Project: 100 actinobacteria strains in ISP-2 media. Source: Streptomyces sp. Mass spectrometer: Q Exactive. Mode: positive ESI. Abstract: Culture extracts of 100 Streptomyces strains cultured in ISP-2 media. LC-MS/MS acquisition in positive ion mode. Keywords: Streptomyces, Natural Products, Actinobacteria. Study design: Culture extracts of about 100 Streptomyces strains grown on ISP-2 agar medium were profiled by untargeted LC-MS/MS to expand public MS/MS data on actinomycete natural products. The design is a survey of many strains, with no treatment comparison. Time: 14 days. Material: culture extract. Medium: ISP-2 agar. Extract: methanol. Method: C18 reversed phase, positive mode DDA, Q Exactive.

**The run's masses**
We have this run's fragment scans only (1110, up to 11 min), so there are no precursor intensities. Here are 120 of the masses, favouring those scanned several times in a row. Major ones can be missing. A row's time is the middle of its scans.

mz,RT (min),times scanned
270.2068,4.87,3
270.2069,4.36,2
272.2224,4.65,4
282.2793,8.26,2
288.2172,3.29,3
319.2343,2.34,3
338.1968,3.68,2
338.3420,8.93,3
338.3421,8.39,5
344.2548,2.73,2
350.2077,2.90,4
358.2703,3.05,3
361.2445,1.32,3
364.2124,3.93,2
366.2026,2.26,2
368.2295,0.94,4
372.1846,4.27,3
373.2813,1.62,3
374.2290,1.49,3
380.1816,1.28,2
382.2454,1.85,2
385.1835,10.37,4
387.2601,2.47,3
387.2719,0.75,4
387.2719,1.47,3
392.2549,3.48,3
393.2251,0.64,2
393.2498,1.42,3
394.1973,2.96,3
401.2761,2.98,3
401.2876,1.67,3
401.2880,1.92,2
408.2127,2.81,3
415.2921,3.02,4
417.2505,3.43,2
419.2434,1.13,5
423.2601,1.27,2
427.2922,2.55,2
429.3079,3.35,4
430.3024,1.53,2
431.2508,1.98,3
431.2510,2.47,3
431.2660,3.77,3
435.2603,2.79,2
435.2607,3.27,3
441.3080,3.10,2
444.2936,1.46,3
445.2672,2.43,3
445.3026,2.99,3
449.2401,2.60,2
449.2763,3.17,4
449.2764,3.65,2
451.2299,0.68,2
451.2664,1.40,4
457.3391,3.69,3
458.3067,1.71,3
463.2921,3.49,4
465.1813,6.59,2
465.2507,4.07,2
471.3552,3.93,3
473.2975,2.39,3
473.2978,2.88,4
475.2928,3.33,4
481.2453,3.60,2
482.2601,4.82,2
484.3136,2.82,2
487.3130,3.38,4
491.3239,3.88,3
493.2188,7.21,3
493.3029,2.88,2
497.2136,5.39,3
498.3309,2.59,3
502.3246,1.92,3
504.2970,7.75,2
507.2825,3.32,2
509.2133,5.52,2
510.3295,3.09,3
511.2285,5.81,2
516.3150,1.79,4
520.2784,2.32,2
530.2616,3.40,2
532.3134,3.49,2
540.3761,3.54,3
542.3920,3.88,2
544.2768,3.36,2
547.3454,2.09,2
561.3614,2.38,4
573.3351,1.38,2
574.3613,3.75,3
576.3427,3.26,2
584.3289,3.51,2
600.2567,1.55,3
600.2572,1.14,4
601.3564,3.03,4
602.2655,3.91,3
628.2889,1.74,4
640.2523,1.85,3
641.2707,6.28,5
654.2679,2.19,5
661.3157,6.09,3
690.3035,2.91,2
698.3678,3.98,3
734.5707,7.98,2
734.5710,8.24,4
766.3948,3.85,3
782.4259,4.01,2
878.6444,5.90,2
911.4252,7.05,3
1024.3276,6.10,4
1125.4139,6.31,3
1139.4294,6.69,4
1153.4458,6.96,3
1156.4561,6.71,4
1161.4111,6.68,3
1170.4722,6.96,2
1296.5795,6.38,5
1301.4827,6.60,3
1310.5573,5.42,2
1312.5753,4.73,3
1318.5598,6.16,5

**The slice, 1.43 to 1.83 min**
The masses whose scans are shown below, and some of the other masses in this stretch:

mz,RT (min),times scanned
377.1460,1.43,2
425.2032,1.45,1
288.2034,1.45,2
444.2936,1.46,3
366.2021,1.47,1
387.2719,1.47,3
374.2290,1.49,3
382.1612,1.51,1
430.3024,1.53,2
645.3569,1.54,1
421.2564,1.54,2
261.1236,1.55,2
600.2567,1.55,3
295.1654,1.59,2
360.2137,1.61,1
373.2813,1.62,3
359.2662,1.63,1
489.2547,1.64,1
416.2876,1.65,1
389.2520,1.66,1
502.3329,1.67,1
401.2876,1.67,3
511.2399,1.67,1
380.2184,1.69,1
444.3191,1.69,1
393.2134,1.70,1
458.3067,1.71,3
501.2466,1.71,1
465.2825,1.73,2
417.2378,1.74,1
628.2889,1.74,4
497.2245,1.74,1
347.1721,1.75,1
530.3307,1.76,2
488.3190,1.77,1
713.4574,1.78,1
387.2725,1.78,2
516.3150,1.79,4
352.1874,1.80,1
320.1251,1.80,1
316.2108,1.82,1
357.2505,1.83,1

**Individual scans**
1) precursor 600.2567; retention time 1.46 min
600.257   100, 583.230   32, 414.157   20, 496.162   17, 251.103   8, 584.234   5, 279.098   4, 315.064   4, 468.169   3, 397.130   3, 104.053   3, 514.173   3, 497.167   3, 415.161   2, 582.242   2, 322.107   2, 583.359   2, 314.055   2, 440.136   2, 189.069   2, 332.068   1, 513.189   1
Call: Candidate ion formulas, none certain: C25H43N3NaO10S+, score 0.15. Mass differences fit NH3 to 583.230.

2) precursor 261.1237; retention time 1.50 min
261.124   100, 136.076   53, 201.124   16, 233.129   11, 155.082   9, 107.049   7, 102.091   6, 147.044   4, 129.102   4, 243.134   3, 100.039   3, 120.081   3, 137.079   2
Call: [M+H]+ of C14H16N2O3: cyclo(tyrosyl-prolyl), O=C1NC(Cc2ccc(O)cc2)C(=O)N2CCCC12, or an isomer much like it. Confidence 0.96. Likely class: Carboxylic acids and derivatives.
Ranked candidates for C14H16N2O3 [M+H]+: cyclo(tyrosyl-prolyl), O=C1NC(Cc2ccc(O)cc2)C(=O)N2CCCC12 (0.50); other (0.50)
Peak assignments: 100.039: C4H6NO2+ (C10H11NO lost); 102.091: C5H12NO+ (C9H5NO2 lost); 107.049: C7H7O+ (C7H10N2O2 lost); 120.081: C8H10N+ (C6H7NO3 lost); 129.102: C6H13N2O+ (C8H4O2 lost); 136.076: C8H10NO+ (C6H7NO2 lost); 147.044: C9H7O2+ (C5H10N2O lost); 155.082: C7H11N2O2+ (C7H6O lost); 233.129: C13H17N2O2+ (CO lost); 261.124: precursor

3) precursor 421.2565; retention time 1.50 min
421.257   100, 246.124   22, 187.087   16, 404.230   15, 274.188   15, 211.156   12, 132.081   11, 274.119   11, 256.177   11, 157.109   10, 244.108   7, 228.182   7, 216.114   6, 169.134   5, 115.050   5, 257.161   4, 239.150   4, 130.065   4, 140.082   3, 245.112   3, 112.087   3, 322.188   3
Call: [M+H]+ of C20H32N6O4; a weak lead is Arg-Val-Phe, CC(C)C(NC(=O)C(N)CCCN=C(N)N)C(=O)NC(Cc1ccccc1)C(=O)O or something close to it. Confidence 0.51. Likely class: Polypeptides.
Ranked candidates for C20H32N6O4 [M+H]+: Arg-Val-Phe, CC(C)C(NC(=O)C(N)CCCN=C(N)N)C(=O)NC(Cc1ccccc1)C(=O)O (0.29); other (0.71)
Peak assignments: 112.087: C5H10N3+; 115.050: C4H7N2O2+; 130.065: C9H8N+; 132.081: C9H10N+; 140.082: C6H10N3O+; 157.109: C6H13N4O+; 169.134: C9H17N2O+; 187.087: C11H11N2O+; 211.156: C10H19N4O+; 216.114: C12H14N3O+; 228.182: C10H22N5O+ (C10H11NO3 lost); 239.150: C11H19N4O2+ (C9H14N2O2 lost); 244.108: C13H14N3O2+ (C7H19N3O2 lost); 246.124: C13H16N3O2+ (C7H17N3O2 lost); 256.177: C11H22N5O2+ (C9H11NO2 lost); 257.161: C11H21N4O3+ (C9H12N2O lost); 274.119: C14H16N3O3+ (C6H17N3O lost); 274.188: C11H24N5O3+ (C9H9NO lost); 322.188: C15H24N5O3+ (C5H9NO lost); 404.230: C20H30N5O4+ (NH3 lost); 421.257: precursor

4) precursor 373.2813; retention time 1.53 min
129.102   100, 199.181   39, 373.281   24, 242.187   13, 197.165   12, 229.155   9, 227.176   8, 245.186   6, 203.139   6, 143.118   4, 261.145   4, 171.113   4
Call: [M+H]+ of C18H36N4O4; a weak lead is Leu-Lys-Leu, CC(C)CC(N)C(=O)NC(CCCCN)C(=O)NC(CC(C)C)C(=O)O or something close to it. Confidence 0.52.
Peak assignments: 129.102: C6H13N2O+; 143.118: C7H15N2O+; 171.113: C8H15N2O2+; 197.165: C11H21N2O+ (C7H16N2O3 lost); 199.181: C11H23N2O+ (C7H14N2O3 lost); 203.139: C9H19N2O3+ (C9H18N2O lost); 227.176: C12H23N2O2+ (C6H14N2O2 lost); 229.155: C11H21N2O3+ (C7H16N2O lost); 242.187: C12H24N3O2+ (C6H13NO2 lost); 245.186: C12H25N2O3+ (C6H12N2O lost); 373.281: precursor

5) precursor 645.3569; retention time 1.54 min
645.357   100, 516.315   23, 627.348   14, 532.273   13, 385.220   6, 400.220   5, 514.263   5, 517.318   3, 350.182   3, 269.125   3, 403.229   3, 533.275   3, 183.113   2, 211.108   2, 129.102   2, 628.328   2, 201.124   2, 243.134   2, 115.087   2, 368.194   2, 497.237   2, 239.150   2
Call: C27H49N8O10+; most likely C27H48N8O10 as [M+H]+. No structure assigned. Confidence 1.00.
Peak assignments: 115.087: C5H11N2O+; 129.102: C6H13N2O+; 183.113: C9H15N2O2+; 201.124: C9H17N2O3+; 211.108: C10H15N2O3+; 239.150: C11H19N4O2+; 243.134: C11H19N2O4+; 269.125: C11H17N4O4+; 368.194: C16H26N5O5+; 385.220: C16H29N6O5+; 400.220: C17H30N5O6+; 514.263: C21H36N7O8+ (C6H13NO2 lost); 516.315: C22H42N7O7+ (C5H7NO3 lost); 532.273: C21H38N7O9+ (C6H11NO lost); 627.348: C27H47N8O9+ (H2O lost); 645.357: precursor

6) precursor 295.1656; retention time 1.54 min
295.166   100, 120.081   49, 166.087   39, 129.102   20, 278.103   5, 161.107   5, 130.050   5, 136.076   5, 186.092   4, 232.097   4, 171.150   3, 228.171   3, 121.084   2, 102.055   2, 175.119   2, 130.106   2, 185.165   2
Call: C15H23N2O4+; most likely C15H22N2O4 as [M+H]+. No structure assigned. Confidence 0.71. Likely class: Carboxylic acids and derivatives.
Peak assignments: 102.055: C4H8NO2+ (C11H15NO2 lost); 120.081: C8H10N+ (C7H13NO4 lost); 129.102: C6H13N2O+ (C9H10O3 lost); 130.050: C5H8NO3+ (C10H15NO lost); 136.076: C8H10NO+ (C7H13NO3 lost); 161.107: C10H13N2+ (C5H10O4 lost); 166.087: C9H12NO2+ (C6H11NO2 lost); 171.150: C9H19N2O+ (C6H4O3 lost); 186.092: C12H12NO+; 232.097: C13H14NO3+; 295.166: precursor

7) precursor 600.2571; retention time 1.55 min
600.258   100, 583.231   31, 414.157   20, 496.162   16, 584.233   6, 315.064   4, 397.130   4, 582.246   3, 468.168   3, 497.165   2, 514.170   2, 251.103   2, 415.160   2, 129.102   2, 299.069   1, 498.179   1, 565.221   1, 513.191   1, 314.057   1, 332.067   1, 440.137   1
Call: Candidate ion formulas, none certain: C28H35FN7O7+, score 0.67; C31H34N7O6+, score 0.33. The first would be C28H34FN7O7 as [M+H]+. If C28H35FN7O7+: fragment formulas: 583.231 C28H32FN6O7+, 582.246 C28H33FN7O6+, 565.221 C28H30FN6O6+, 513.191 C24H26FN6O6+, 498.179 C24H25FN5O6+, 496.162 C24H23FN5O6+, 440.137 C21H19FN5O5+, 414.157 C20H21FN5O4+, 397.130 C20H18FN4O4+, 315.064 C13H8FN6O3+, 299.069 C13H8FN6O2+, 129.102 C6H13N2O+. Mass differences fit NH3 to 583.231, H2O to 582.246.

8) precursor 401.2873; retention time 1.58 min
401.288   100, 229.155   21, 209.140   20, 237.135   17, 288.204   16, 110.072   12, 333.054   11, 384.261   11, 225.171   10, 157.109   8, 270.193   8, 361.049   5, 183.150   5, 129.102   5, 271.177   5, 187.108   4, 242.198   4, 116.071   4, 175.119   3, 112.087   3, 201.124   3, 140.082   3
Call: [M+H]+ of C18H36N6O4; a weak lead is Leu-Arg-Ile, CCC(C)C(NC(=O)C(CCCN=C(N)N)NC(=O)C(N)CC(C)C)C(=O)O or something close to it. Confidence 0.51. Likely class: Polypeptides.
Peak assignments: 110.072: C5H8N3+; 112.087: C5H10N3+; 116.071: C5H10NO2+; 129.102: C6H13N2O+; 140.082: C6H10N3O+; 157.109: C6H13N4O+; 175.119: C6H15N4O2+; 183.150: C10H19N2O+; 187.108: C8H15N2O3+; 201.124: C9H17N2O3+; 209.140: C10H17N4O+ (C8H20N2O3 lost); 225.171: C11H21N4O+ (C7H16N2O3 lost); 229.155: C11H21N2O3+ (C7H16N4O lost); 242.198: C11H24N5O+ (C7H13NO3 lost); 270.193: C12H24N5O2+ (C6H13NO2 lost); 271.177: C12H23N4O3+ (C6H14N2O lost); 288.204: C12H26N5O3+ (C6H11NO lost); 384.261: C18H34N5O4+ (NH3 lost); 401.288: precursor

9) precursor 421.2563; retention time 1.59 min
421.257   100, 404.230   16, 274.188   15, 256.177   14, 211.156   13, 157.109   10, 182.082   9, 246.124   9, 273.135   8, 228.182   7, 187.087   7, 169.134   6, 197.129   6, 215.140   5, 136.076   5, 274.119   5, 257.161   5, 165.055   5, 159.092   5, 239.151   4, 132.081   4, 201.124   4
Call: [M+H]+ of C20H32N6O4; a weak lead is Arg-Val-Phe, CC(C)C(NC(=O)C(N)CCCN=C(N)N)C(=O)NC(Cc1ccccc1)C(=O)O or something close to it. Confidence 0.51. Likely class: Polypeptides.
Ranked candidates for C20H32N6O4 [M+H]+: Arg-Val-Phe, CC(C)C(NC(=O)C(N)CCCN=C(N)N)C(=O)NC(Cc1ccccc1)C(=O)O (0.29); other (0.71)
Peak assignments: 132.081: C9H10N+; 136.076: C8H10NO+; 157.109: C6H13N4O+; 159.092: C10H11N2+; 165.055: C9H9O3+; 169.134: C9H17N2O+; 182.082: C9H12NO3+; 187.087: C11H11N2O+; 197.129: C10H17N2O2+; 201.124: C9H17N2O3+; 211.156: C10H19N4O+; 215.140: C10H19N2O3+; 228.182: C10H22N5O+ (C10H11NO3 lost); 239.151: C11H19N4O2+ (C9H14N2O2 lost); 246.124: C13H16N3O2+ (C7H17N3O2 lost); 256.177: C11H22N5O2+ (C9H11NO2 lost); 257.161: C11H21N4O3+ (C9H12N2O lost); 273.135: C14H17N4O2+ (C6H16N2O2 lost); 274.119: C14H16N3O3+ (C6H17N3O lost); 274.188: C11H24N5O3+ (C9H9NO lost); 404.230: C20H30N5O4+ (NH3 lost); 421.257: precursor

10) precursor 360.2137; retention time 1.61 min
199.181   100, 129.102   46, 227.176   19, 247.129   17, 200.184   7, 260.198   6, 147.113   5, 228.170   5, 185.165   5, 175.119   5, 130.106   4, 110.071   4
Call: C16H30N3O6+; most likely C16H29N3O6 as [M+H]+. No structure assigned. Confidence 0.95.
Peak assignments: 110.071: C5H8N3+; 129.102: C6H13N2O+; 147.113: C6H15N2O2+; 185.165: C10H21N2O+ (C6H9NO5 lost); 199.181: C11H23N2O+ (C5H7NO5 lost); 227.176: C12H23N2O2+ (C4H7NO4 lost); 228.170: C11H22N3O2+ (C5H8O4 lost); 247.129: C10H19N2O5+ (C6H11NO lost); 260.198: C12H26N3O3+ (C4H4O3 lost)

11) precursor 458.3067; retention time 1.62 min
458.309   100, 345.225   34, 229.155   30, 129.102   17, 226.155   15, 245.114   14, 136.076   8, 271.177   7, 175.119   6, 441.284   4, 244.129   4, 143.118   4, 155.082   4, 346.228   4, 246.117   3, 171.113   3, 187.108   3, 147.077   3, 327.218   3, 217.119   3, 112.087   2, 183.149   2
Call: By mass alone: 171.113 C8H15N2O2+, 155.082 C7H11N2O2+, 147.077 C5H11N2O3+, 143.118 C7H15N2O+, 136.076 C8H10NO+, 129.102 C6H13N2O+, 112.087 C5H10N3+. Possible markers: 136.076 (tyrosine immonium).

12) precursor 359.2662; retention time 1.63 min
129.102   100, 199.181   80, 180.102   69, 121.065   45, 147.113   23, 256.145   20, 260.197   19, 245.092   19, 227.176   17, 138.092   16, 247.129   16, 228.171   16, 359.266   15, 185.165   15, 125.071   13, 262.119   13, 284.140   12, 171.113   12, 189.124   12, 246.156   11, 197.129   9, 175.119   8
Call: Candidate ion formulas, none certain: C17H35N4O4+, score 0.08. By mass alone: 171.113 C8H15N2O2+, 147.113 C6H15N2O2+, 138.092 C8H12NO+, 129.102 C6H13N2O+, 125.071 C6H9N2O+, 121.065 C8H9O+.

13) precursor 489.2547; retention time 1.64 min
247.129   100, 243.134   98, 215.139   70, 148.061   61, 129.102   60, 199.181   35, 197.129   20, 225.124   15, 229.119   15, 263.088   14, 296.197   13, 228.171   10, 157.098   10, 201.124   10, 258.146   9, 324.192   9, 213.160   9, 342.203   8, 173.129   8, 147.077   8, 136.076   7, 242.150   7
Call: C21H37N4O9+; most likely C21H36N4O9 as [M+H]+. No structure assigned. Confidence 0.97. Likely class: Polypeptides.
Peak assignments: 129.102: C6H13N2O+; 136.076: C8H10NO+; 147.077: C5H11N2O3+; 148.061: C5H10NO4+; 157.098: C7H13N2O2+; 173.129: C8H17N2O2+; 197.129: C10H17N2O2+; 199.181: C11H23N2O+; 201.124: C9H17N2O3+; 213.160: C11H21N2O2+; 215.139: C10H19N2O3+; 225.124: C11H17N2O3+; 228.171: C11H22N3O2+; 229.119: C10H17N2O4+; 242.150: C11H20N3O3+; 243.134: C11H19N2O4+; 247.129: C10H19N2O5+; 258.146: C11H20N3O4+; 263.088: C9H15N2O7+; 296.197: C15H26N3O3+ (C6H11NO6 lost); 324.192: C16H26N3O4+ (C5H11NO5 lost); 342.203: C16H28N3O5+ (C5H9NO4 lost)

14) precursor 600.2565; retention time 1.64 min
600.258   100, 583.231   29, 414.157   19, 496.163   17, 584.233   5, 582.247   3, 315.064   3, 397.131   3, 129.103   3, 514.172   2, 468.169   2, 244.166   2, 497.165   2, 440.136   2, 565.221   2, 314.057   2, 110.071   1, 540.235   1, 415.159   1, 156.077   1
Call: C29H36F2N7O3S+ fits the precursor's mass; [M+H]+ of C29H35F2N7O3S. Structure not assigned.
Peak assignments: 110.071: C5H8N3+; 129.103: C6H13N2O+; 244.166: C11H22N3O3+; 397.131: C21H19F2N4S+; 440.136: C22H20F2N5OS+ (C7H16N2O2 lost); 496.163: C25H24F2N5O2S+ (C4H12N2O lost); 514.172: C25H26F2N5O3S+ (C4H10N2 lost); 540.235: C27H32F2N7OS+ (C2H4O2 lost); 565.221: C29H31F2N6O2S+ (H2O + NH3 lost); 582.247: C29H34F2N7O2S+ (H2O lost); 583.231: C29H33F2N6O3S+ (NH3 lost); 600.258: precursor

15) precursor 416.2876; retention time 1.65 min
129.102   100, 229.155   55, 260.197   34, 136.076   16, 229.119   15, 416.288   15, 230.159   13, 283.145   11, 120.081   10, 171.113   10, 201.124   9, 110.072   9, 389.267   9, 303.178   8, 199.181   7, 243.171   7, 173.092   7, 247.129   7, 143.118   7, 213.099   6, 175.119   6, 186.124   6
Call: Tentative composition C19H38N5O5+. Confidence 0.54.
Peak assignments: 110.072: C5H8N3+; 120.081: C8H10N+; 129.102: C6H13N2O+; 136.076: C8H10NO+; 143.118: C7H15N2O+; 171.113: C8H15N2O2+; 173.092: C7H13N2O3+; 175.119: C6H15N4O2+; 186.124: C8H16N3O2+; 199.181: C11H23N2O+; 201.124: C9H17N2O3+; 213.099: C8H13N4O3+; 229.119: C10H17N2O4+ (C9H21N3O lost); 229.155: C11H21N2O3+ (C8H17N3O2 lost); 243.171: C12H23N2O3+ (C7H15N3O2 lost); 247.129: C10H19N2O5+ (C9H19N3 lost); 260.197: C12H26N3O3+ (C7H12N2O2 lost); 416.288: precursor

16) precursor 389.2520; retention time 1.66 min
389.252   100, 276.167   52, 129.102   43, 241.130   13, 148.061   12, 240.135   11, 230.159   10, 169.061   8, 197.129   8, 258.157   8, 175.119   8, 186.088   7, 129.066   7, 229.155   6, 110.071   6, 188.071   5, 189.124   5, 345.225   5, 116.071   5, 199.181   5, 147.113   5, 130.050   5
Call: Candidate ion formulas, none certain: C16H33N6O5+, score 0.39. By mass alone: 169.061 C7H9N2O3+, 148.061 C5H10NO4+, 147.113 C6H15N2O2+, 130.050 C5H8NO3+, 129.102 C6H13N2O+, 129.066 C5H9N2O2+, 116.071 C5H10NO2+, 110.071 C5H8N3+.

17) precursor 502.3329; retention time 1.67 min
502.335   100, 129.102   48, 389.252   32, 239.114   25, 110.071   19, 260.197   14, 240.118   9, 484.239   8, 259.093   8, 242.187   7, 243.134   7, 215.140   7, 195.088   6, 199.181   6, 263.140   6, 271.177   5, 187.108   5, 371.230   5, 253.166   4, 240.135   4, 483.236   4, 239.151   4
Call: By mass alone: 129.102 C6H13N2O+, 110.071 C5H8N3+. Possible markers: 110.071 (histidine immonium).

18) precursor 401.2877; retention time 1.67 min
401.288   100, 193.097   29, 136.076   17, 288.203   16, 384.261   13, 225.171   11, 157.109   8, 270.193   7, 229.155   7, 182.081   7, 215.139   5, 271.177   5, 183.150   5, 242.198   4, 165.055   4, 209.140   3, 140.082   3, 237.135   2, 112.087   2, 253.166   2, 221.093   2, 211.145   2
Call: Ion formula C18H37N6O4+; adduct and structure open. Confidence 1.00. Likely class: Polypeptides.
Peak assignments: 112.087: C5H10N3+; 136.076: C8H10NO+; 140.082: C6H10N3O+; 157.109: C6H13N4O+; 165.055: C9H9O3+; 182.081: C9H12NO3+; 183.150: C10H19N2O+; 193.097: C10H13N2O2+; 209.140: C10H17N4O+ (C8H20N2O3 lost); 211.145: C11H19N2O2+ (C7H18N4O2 lost); 215.139: C10H19N2O3+ (C8H18N4O lost); 225.171: C11H21N4O+ (C7H16N2O3 lost); 229.155: C11H21N2O3+ (C7H16N4O lost); 242.198: C11H24N5O+ (C7H13NO3 lost); 253.166: C12H21N4O2+ (C6H16N2O2 lost); 270.193: C12H24N5O2+ (C6H13NO2 lost); 271.177: C12H23N4O3+ (C6H14N2O lost); 288.203: C12H26N5O3+ (C6H11NO lost); 384.261: C18H34N5O4+ (NH3 lost); 401.288: precursor

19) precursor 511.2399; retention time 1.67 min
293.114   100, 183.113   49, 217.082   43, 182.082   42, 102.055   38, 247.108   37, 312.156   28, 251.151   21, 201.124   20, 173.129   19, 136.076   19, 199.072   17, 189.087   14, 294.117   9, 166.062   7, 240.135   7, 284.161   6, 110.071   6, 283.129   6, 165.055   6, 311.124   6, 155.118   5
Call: C23H35N4O9+; most likely C23H34N4O9 as [M+H]+. No structure assigned. Confidence 1.00. Likely class: Polypeptides.
Peak assignments: 102.055: C4H8NO2+; 110.071: C5H8N3+; 136.076: C8H10NO+; 155.118: C8H15N2O+; 165.055: C9H9O3+; 166.062: C7H8N3O2+; 173.129: C8H17N2O2+; 182.082: C9H12NO3+; 183.113: C9H15N2O2+; 189.087: C7H13N2O4+; 199.072: C8H11N2O4+; 201.124: C9H17N2O3+; 217.082: C8H13N2O5+; 240.135: C11H18N3O3+; 247.108: C13H15N2O3+; 251.151: C12H19N4O2+; 283.129: C13H19N2O5+; 284.161: C13H22N3O4+; 293.114: C14H17N2O5+; 311.124: C14H19N2O6+; 312.156: C14H22N3O5+ (C9H13NO4 lost)

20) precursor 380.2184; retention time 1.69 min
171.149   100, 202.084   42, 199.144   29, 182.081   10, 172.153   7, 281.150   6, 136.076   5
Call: [M+H]+ of C19H29N3O5; a weak lead is Val-Val-Tyr, CC(C)C(N)C(=O)NC(C(=O)NC(Cc1ccc(O)cc1)C(=O)O)C(C)C or something close to it. Confidence 0.64. Likely class: Polypeptides.
Peak assignments: 136.076: C8H10NO+; 171.149: C9H19N2O+; 182.081: C9H12NO3+ (C10H18N2O2 lost); 199.144: C10H19N2O2+ (C9H11NO3 lost); 281.150: C14H21N2O4+ (C5H9NO lost)

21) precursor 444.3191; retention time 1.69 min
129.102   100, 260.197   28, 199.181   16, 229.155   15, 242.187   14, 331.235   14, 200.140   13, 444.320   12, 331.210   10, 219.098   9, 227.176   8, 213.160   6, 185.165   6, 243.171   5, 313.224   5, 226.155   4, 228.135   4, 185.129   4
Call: Tentative composition C21H42N5O5+. Confidence 0.81.
Peak assignments: 129.102: C6H13N2O+; 185.129: C9H17N2O2+; 185.165: C10H21N2O+; 199.181: C11H23N2O+; 200.140: C9H18N3O2+; 213.160: C11H21N2O2+; 219.098: C8H15N2O5+; 226.155: C11H20N3O2+; 227.176: C12H23N2O2+; 228.135: C10H18N3O3+; 229.155: C11H21N2O3+; 242.187: C12H24N3O2+; 243.171: C12H23N2O3+; 260.197: C12H26N3O3+ (C9H16N2O2 lost); 313.224: C15H29N4O3+ (C6H13NO2 lost); 331.235: C15H31N4O4+ (C6H11NO lost); 444.320: precursor

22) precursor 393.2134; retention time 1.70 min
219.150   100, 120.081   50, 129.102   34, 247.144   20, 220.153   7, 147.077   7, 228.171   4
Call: C19H29N4O5+; most likely C19H28N4O5 as [M+H]+. No structure assigned. Confidence 0.98. Likely class: Polypeptides.
Peak assignments: 120.081: C8H10N+; 129.102: C6H13N2O+; 147.077: C5H11N2O3+; 219.150: C13H19N2O+ (C6H10N2O4 lost); 228.171: C11H22N3O2+ (C8H7NO3 lost); 247.144: C14H19N2O2+ (C5H10N2O3 lost)

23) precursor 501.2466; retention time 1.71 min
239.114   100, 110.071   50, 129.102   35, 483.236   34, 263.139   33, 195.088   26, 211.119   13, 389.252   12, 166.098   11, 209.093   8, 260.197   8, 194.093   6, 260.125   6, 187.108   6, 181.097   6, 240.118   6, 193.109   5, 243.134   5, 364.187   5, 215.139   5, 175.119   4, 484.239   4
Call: C24H33N6O6+; most likely C24H32N6O6 as [M+H]+. No structure assigned. Confidence 0.93. Likely class: Polypeptides.
Ranked candidates for C24H32N6O6 [M+H]+: CC(O)C(NC(=O)C(N)Cc1cnc[nH]1)C(=O)N1CCCC1C(=O)NC(Cc1ccccc1)C(=O)O (in silico) (0.21); other (0.79)
Peak assignments: 110.071: C5H8N3+; 129.102: C6H13N2O+; 166.098: C8H12N3O+; 175.119: C6H15N4O2+; 181.097: C9H13N2O2+; 187.108: C8H15N2O3+; 193.109: C9H13N4O+; 194.093: C9H12N3O2+; 195.088: C8H11N4O2+; 209.093: C10H13N2O3+; 211.119: C9H15N4O2+; 215.139: C10H19N2O3+; 239.114: C10H15N4O3+; 243.134: C11H19N2O4+; 260.125: C10H18N3O5+; 260.197: C12H26N3O3+; 263.139: C14H19N2O3+; 364.187: C18H26N3O5+ (C6H7N3O lost); 483.236: C24H31N6O5+ (H2O lost)

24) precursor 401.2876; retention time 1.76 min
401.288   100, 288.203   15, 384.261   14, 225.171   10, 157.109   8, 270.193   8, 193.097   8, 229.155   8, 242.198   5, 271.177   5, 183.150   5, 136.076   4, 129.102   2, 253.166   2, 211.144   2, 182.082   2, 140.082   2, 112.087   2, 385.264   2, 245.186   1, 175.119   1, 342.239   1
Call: Ion formula C18H37N6O4+; adduct and structure open. Confidence 1.00. Likely class: Polypeptides.
Peak assignments: 112.087: C5H10N3+; 129.102: C6H13N2O+; 136.076: C8H10NO+; 140.082: C6H10N3O+; 157.109: C6H13N4O+; 175.119: C6H15N4O2+; 182.082: C9H12NO3+; 183.150: C10H19N2O+; 193.097: C10H13N2O2+; 211.144: C11H19N2O2+ (C7H18N4O2 lost); 225.171: C11H21N4O+ (C7H16N2O3 lost); 229.155: C11H21N2O3+ (C7H16N4O lost); 242.198: C11H24N5O+ (C7H13NO3 lost); 245.186: C12H25N2O3+ (C6H12N4O lost); 253.166: C12H21N4O2+ (C6H16N2O2 lost); 270.193: C12H24N5O2+ (C6H13NO2 lost); 271.177: C12H23N4O3+ (C6H14N2O lost); 288.203: C12H26N5O3+ (C6H11NO lost); 342.239: C17H32N3O4+ (CH5N3 lost); 384.261: C18H34N5O4+ (NH3 lost); 401.288: precursor

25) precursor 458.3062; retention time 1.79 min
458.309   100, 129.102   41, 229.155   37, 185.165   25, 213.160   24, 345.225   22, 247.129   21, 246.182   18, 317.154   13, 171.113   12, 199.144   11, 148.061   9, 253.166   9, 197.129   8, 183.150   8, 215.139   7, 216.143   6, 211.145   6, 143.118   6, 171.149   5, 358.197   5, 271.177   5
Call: Candidate ion formulas, none certain: C23H44N3O4S+, score 0.18. By mass alone: 171.149 C9H19N2O+, 171.113 C8H15N2O2+, 148.061 C5H10NO4+, 143.118 C7H15N2O+, 129.102 C6H13N2O+.

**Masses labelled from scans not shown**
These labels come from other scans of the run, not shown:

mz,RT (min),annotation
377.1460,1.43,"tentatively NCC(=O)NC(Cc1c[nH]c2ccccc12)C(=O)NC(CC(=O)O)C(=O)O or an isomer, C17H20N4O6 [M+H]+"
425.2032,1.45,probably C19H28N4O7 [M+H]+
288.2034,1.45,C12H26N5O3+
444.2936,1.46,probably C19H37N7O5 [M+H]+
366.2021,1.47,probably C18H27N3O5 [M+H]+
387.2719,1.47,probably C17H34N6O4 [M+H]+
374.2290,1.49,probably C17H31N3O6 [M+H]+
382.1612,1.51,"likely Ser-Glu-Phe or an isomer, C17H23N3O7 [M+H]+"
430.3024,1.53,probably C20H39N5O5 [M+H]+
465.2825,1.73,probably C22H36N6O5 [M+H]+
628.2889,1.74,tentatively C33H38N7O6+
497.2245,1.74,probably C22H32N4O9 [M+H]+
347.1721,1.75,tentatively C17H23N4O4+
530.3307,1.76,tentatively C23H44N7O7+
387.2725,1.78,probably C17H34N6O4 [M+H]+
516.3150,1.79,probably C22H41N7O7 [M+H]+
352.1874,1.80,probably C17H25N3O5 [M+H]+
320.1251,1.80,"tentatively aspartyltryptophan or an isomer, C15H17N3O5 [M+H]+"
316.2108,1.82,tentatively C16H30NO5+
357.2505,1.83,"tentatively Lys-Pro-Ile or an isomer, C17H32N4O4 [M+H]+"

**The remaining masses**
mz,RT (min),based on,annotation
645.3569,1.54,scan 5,probably C27H48N8O10 [M+H]+
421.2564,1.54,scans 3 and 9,"tentatively Arg-Val-Phe or an isomer, C20H32N6O4 [M+H]+"
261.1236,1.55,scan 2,"cyclo(tyrosyl-prolyl) or an isomer, C14H16N2O3 [M+H]+"
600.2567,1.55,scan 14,probably C29H35F2N7O3S [M+H]+
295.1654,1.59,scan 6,probably C15H22N2O4 [M+H]+
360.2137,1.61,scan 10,probably C16H29N3O6 [M+H]+
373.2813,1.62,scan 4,"tentatively Leu-Lys-Leu or an isomer, C18H36N4O4 [M+H]+"
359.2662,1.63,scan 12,not assigned
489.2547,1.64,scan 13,probably C21H36N4O9 [M+H]+
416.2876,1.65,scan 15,tentatively C19H38N5O5+
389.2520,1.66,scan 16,not assigned
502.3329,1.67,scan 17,not assigned
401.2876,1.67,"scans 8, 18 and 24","tentatively Leu-Arg-Ile or an isomer, C18H36N6O4 [M+H]+"
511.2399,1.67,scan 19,probably C23H34N4O9 [M+H]+
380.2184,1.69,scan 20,"tentatively Val-Val-Tyr or an isomer, C19H29N3O5 [M+H]+"
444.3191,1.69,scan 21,tentatively C21H42N5O5+
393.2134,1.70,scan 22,probably C19H28N4O5 [M+H]+
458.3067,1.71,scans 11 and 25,not assigned
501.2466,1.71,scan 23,probably C24H32N6O6 [M+H]+
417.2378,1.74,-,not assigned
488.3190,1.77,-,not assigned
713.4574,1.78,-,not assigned